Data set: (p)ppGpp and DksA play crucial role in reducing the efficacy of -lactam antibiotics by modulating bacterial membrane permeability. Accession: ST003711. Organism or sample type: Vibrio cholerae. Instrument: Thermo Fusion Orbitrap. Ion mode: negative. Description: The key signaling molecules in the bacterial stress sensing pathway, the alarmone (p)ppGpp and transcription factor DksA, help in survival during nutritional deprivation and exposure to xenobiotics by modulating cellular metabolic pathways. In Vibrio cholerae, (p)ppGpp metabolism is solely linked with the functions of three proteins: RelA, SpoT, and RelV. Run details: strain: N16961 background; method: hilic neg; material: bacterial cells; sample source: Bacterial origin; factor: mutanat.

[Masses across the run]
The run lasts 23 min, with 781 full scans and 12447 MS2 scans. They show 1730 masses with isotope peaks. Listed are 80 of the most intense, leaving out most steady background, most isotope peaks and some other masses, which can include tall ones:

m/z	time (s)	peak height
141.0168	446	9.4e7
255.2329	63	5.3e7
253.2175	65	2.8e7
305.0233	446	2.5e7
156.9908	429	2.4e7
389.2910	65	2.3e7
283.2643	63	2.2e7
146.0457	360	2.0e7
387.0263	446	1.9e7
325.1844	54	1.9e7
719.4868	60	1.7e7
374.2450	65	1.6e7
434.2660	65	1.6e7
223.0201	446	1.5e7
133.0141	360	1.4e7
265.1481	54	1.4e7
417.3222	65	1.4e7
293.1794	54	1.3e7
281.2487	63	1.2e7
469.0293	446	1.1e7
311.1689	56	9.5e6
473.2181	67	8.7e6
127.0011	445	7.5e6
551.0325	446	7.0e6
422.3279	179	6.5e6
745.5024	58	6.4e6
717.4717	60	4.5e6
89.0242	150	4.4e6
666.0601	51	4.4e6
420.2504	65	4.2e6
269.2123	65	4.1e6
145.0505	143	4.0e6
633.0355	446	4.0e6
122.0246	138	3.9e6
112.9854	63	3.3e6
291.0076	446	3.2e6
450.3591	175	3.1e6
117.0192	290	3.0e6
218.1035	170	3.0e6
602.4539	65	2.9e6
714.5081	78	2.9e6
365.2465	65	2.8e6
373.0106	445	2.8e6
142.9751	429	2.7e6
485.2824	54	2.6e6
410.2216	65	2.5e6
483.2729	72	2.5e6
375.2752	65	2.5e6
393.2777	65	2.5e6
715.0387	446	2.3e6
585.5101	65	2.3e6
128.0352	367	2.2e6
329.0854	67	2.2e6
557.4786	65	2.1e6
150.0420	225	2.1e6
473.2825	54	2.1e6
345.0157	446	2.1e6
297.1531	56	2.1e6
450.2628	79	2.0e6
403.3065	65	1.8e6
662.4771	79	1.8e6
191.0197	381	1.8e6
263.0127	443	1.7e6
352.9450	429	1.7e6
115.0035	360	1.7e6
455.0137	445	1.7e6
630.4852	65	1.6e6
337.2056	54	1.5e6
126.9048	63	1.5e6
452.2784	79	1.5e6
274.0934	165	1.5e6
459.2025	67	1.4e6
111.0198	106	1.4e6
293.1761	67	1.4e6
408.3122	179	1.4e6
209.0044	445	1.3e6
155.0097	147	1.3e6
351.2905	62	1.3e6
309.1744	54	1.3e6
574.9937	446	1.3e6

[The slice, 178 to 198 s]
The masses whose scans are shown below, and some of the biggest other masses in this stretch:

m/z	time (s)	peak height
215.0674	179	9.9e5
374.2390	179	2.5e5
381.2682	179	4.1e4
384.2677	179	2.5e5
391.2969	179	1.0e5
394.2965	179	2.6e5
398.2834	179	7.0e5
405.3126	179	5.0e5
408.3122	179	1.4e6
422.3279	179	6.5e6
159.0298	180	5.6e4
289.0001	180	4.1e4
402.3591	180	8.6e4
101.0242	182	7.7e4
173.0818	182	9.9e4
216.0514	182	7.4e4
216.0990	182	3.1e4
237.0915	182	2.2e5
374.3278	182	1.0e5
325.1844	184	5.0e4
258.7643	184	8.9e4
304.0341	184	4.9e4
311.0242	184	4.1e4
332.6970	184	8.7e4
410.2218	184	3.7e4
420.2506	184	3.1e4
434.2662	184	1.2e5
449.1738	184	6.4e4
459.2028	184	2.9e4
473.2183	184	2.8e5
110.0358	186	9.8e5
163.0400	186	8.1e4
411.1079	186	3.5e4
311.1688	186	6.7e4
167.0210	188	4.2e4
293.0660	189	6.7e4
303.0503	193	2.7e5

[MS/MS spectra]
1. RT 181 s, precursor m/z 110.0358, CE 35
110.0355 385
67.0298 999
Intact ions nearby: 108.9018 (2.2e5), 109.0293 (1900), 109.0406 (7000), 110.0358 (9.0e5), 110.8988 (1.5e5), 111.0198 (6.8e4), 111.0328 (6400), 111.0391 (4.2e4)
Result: Best ion formula, uncertain: C4H4N3O-.
Peaks:
110.0355 precursor
67.0298 C3H3N2- (loss of HNCO)

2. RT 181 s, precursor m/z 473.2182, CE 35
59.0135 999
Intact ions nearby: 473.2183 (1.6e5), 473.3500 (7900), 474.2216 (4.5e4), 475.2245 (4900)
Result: Best ion formula, uncertain: C26H33O8-.
Peaks:
59.0135 C2H3O2-

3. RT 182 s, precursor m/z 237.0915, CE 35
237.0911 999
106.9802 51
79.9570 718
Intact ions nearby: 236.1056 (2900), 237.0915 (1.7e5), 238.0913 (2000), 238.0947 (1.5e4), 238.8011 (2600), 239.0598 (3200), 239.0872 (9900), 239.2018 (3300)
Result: [M-H]- of C8H18N2O4S; probably 4-(2-Hydroxyethyl)-1-piperazineethanesulfonic acid, O=S(=O)(O)CCN1CCN(CCO)CC1 or a near isomer.
Candidates for C8H18N2O4S [M-H]-, with the chance of each:
4-(2-Hydroxyethyl)-1-piperazineethanesulfonic acid, O=S(=O)(O)CCN1CCN(CCO)CC1 0.47
none of these 0.53
Peaks:
237.0911 precursor
106.9802 C2H3O3S-

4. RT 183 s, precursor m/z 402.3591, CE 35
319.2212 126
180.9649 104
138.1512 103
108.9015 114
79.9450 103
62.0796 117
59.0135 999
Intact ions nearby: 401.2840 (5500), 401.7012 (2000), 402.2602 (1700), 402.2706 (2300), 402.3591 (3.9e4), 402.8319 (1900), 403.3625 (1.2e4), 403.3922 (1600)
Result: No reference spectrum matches. Tentative formulas, best first: C23H48NO4- 0.35.

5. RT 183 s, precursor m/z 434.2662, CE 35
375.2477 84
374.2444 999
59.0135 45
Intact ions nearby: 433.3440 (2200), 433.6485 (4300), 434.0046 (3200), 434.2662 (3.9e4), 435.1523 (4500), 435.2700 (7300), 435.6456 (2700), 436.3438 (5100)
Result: C23H36N3O5-; most likely C21H33N3O3 as [M+CH3COO]-. No structure assigned.
Candidates for C21H33N3O3 [M+CH3COO]-, with the chance of each:
CC(C)(C)C(=O)Nc1cc(NC(=O)C(C)(C)C)cc(NC(=O)C(C)(C)C)c1 0.31
N-[3,5-bis(3-methylbutanoylamino)phenyl]-3-methylbutanamide, CC(C)CC(=O)Nc1cc(NC(=O)CC(C)C)cc(NC(=O)CC(C)C)c1 0.04
none of these 0.65
Peaks:
374.2444 C21H32N3O3- (loss of C2H4O2)
59.0135 C2H3O2-

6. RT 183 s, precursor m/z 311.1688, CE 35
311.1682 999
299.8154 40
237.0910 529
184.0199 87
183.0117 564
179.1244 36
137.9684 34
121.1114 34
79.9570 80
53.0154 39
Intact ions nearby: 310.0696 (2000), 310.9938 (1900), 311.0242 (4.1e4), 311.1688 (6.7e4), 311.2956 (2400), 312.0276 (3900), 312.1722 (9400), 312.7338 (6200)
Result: Best ion formula, uncertain: C17H27O3S-.
Candidates for C17H28O3S [M-H]-, with the chance of each:
4-undecylbenzenesulfonic acid, CCCCCCCCCCCc1ccc(S(=O)(=O)O)cc1 0.21
4-undecan-3-ylbenzenesulfonic acid, CCCCCCCCC(CC)c1ccc(S(=O)(=O)O)cc1 0.05
4-undecan-2-ylbenzenesulfonic acid, CCCCCCCCCC(C)c1ccc(S(=O)(=O)O)cc1 0.05
none of these 0.69
Peaks:
311.1682 precursor
184.0199 C8H8O3S-•
183.0117 C8H7O3S-

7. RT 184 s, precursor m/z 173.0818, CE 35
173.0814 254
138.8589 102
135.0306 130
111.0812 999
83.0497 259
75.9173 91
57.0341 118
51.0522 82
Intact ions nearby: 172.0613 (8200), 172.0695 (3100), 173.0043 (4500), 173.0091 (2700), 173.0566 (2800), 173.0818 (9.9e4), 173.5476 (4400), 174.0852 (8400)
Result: Ion formula C8H13O4-; adduct and structure open. Class: Fatty Acyls.
Peaks:
173.0814 precursor
111.0812 C7H11O- (loss of CH2O3)
83.0497 C5H7O- (loss of C3H6O3)
57.0341 C3H5O-

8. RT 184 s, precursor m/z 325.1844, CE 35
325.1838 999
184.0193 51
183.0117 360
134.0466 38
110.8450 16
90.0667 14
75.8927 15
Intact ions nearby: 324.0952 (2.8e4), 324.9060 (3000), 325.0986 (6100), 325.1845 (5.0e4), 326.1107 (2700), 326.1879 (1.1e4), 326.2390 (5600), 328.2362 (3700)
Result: C18H29O3S-; most likely C18H30O3S as [M-H]-. No structure assigned.
Peaks:
325.1838 precursor
184.0193 C8H8O3S-•
183.0117 C8H7O3S-

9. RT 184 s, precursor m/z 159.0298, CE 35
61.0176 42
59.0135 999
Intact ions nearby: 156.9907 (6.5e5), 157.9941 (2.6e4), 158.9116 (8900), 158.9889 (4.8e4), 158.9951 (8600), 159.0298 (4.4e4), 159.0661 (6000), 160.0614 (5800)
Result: Ion formula C6H7O5-; adduct and structure open. This scan alone may not settle the call. The spectrum may be mixed.
Peaks:
59.0135 C2H3O2-

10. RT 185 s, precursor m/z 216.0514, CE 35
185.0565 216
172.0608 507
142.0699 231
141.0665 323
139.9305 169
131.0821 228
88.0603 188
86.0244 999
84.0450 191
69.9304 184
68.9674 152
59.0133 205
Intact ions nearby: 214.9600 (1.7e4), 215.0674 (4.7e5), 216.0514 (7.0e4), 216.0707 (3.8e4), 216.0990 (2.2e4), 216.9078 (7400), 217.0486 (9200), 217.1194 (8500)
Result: Best ion formula, uncertain: C8H10NO6-. The spectrum may be mixed.
Candidates for C8H11NO6 [M-H]-, with the chance of each:
3-(acetamidomethylidene)-2-(hydroxymethyl)succinic acid, CC(=O)NC=C(C(=O)O)C(CO)C(=O)O 0.17
NC(C(=O)O)C1C(CC(=O)O)C1C(=O)O 0.07
2-(2-oxopropanoylamino)pentanedioic acid, CC(=O)C(=O)NC(CCC(=O)O)C(=O)O 0.07
none of these 0.69
Peaks:
172.0608 C7H10NO4- (loss of CO2)
86.0244 C3H4NO2-
84.0450 C4H6NO-
59.0133 C2H3O2-

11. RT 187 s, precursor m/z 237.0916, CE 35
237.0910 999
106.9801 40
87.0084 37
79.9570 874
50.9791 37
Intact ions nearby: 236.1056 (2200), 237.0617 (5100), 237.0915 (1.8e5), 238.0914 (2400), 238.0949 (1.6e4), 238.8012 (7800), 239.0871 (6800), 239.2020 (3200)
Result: Best structure, with high confidence: 4-(2-Hydroxyethyl)-1-piperazineethanesulfonic acid, O=S(=O)(O)CCN1CCN(CCO)CC1 (C8H18N2O4S, [M-H]-).
Candidates for C8H18N2O4S [M-H]-, with the chance of each:
4-(2-Hydroxyethyl)-1-piperazineethanesulfonic acid, O=S(=O)(O)CCN1CCN(CCO)CC1 0.93
none of these 0.07
Peaks:
237.0910 precursor
106.9801 C2H3O3S-
87.0084 C3H3O3-

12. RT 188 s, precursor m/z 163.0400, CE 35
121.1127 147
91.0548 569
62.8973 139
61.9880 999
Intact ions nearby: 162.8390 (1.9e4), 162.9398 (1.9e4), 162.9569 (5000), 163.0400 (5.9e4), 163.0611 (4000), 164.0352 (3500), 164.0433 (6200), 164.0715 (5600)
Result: Best ion formula, uncertain: C9H7O3-. Much of the strong signal is not assigned to this ion.

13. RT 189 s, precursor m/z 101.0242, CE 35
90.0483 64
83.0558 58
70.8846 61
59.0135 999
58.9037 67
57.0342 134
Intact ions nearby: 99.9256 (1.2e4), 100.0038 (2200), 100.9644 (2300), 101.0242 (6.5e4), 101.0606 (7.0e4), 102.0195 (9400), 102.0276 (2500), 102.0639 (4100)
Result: Ion formula C4H5O3-; adduct and structure open.
Peaks:
59.0135 C2H3O2- (loss of C2H2O)
57.0342 C3H5O- (loss of CO2)

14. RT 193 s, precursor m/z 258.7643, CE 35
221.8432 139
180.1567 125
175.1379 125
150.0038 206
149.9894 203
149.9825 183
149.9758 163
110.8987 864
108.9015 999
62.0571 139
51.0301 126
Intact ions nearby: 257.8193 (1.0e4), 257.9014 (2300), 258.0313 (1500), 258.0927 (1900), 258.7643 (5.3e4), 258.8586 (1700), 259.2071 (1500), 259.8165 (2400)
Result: Likely inorganic or metal-containing ion.

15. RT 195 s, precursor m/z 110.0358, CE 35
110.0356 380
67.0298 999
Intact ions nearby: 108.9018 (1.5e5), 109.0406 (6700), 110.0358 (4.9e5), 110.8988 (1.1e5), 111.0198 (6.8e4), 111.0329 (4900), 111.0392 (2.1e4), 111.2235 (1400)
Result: C4H4N3O-; most likely C4H5N3O as [M-H]-. No structure assigned. This scan alone may not settle the call.
Peaks:
110.0356 precursor
67.0298 C3H3N2- (loss of HNCO)

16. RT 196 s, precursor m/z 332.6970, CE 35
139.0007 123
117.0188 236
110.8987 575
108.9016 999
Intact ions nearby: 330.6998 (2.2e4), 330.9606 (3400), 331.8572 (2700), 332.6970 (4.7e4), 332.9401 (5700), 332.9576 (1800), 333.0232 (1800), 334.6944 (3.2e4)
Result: Likely inorganic or metal-containing ion. This scan alone may not settle the call.

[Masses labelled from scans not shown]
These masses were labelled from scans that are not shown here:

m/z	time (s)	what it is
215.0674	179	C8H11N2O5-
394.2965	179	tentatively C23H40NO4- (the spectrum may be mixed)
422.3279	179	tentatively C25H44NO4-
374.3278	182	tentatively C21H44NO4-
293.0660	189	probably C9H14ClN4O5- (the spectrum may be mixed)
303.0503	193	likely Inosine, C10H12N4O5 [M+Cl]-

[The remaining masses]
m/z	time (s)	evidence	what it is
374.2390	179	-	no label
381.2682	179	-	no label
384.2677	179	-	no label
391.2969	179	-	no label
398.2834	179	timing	probably [M+Cl]- of the molecule that gives 422.3279 (tentatively C23H41NO2)
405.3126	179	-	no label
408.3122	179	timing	probably [M+HCOO]- of the molecule that gives 422.3279 (tentatively C23H41NO2)
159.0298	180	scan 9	probably C6H7O5- (the spectrum may be mixed)
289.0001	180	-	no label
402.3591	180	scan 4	no label
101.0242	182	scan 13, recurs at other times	C4H5O3- (perhaps background, or a peak's tail)
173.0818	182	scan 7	C8H13O4-
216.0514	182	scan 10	tentatively C8H10NO6- (the spectrum may be mixed)
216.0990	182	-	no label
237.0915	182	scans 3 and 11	likely 4-(2-Hydroxyethyl)-1-piperazineethanesulfonic acid or an isomer, C8H18N2O4S [M-H]-, usually a lab contaminant
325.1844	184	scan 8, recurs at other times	probably C18H30O3S [M-H]- (perhaps background, or a peak's tail)
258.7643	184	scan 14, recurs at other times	probably an inorganic or metal-containing ion (perhaps background, or a peak's tail)
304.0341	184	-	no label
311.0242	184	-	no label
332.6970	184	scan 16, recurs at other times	probably an inorganic or metal-containing ion (perhaps background, or a peak's tail)
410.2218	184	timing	probably [M+Cl]- of the molecule that gives 434.2662 (C21H33N3O3)
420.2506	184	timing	probably [M+HCOO]- of the molecule that gives 434.2662 (C21H33N3O3)
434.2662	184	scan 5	probably C21H33N3O3 [M+CH3COO]-
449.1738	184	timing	probably [M+Cl]- of the molecule that gives 473.2183 (tentatively C24H30O6)
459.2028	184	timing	probably [M+HCOO]- of the molecule that gives 473.2183 (tentatively C24H30O6)
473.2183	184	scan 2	tentatively C26H33O8-, which with 459.2028 and 449.1738 fits [M+CH3COO]- of C24H30O6
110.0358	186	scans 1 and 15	probably C4H5N3O [M-H]-
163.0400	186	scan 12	tentatively C9H7O3- (the spectrum may be mixed)
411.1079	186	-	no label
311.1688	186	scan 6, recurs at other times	tentatively C17H27O3S- (perhaps background, or a peak's tail)
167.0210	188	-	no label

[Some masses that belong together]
- At 179 s, 3 masses probably come from one molecule, C23H41NO2: 422.3279 [M+CH3COO]-, 408.3122 [M+HCOO]- and 398.2834 [M+Cl]-.
- At 184 s, 3 masses probably come from one molecule, C21H33N3O3: 434.2662 [M+CH3COO]-, 420.2506 [M+HCOO]- and 410.2218 [M+Cl]-.
- At 184 s, 3 masses probably come from one molecule, C24H30O6: 473.2183 [M+CH3COO]-, 459.2028 [M+HCOO]- and 449.1738 [M+Cl]-.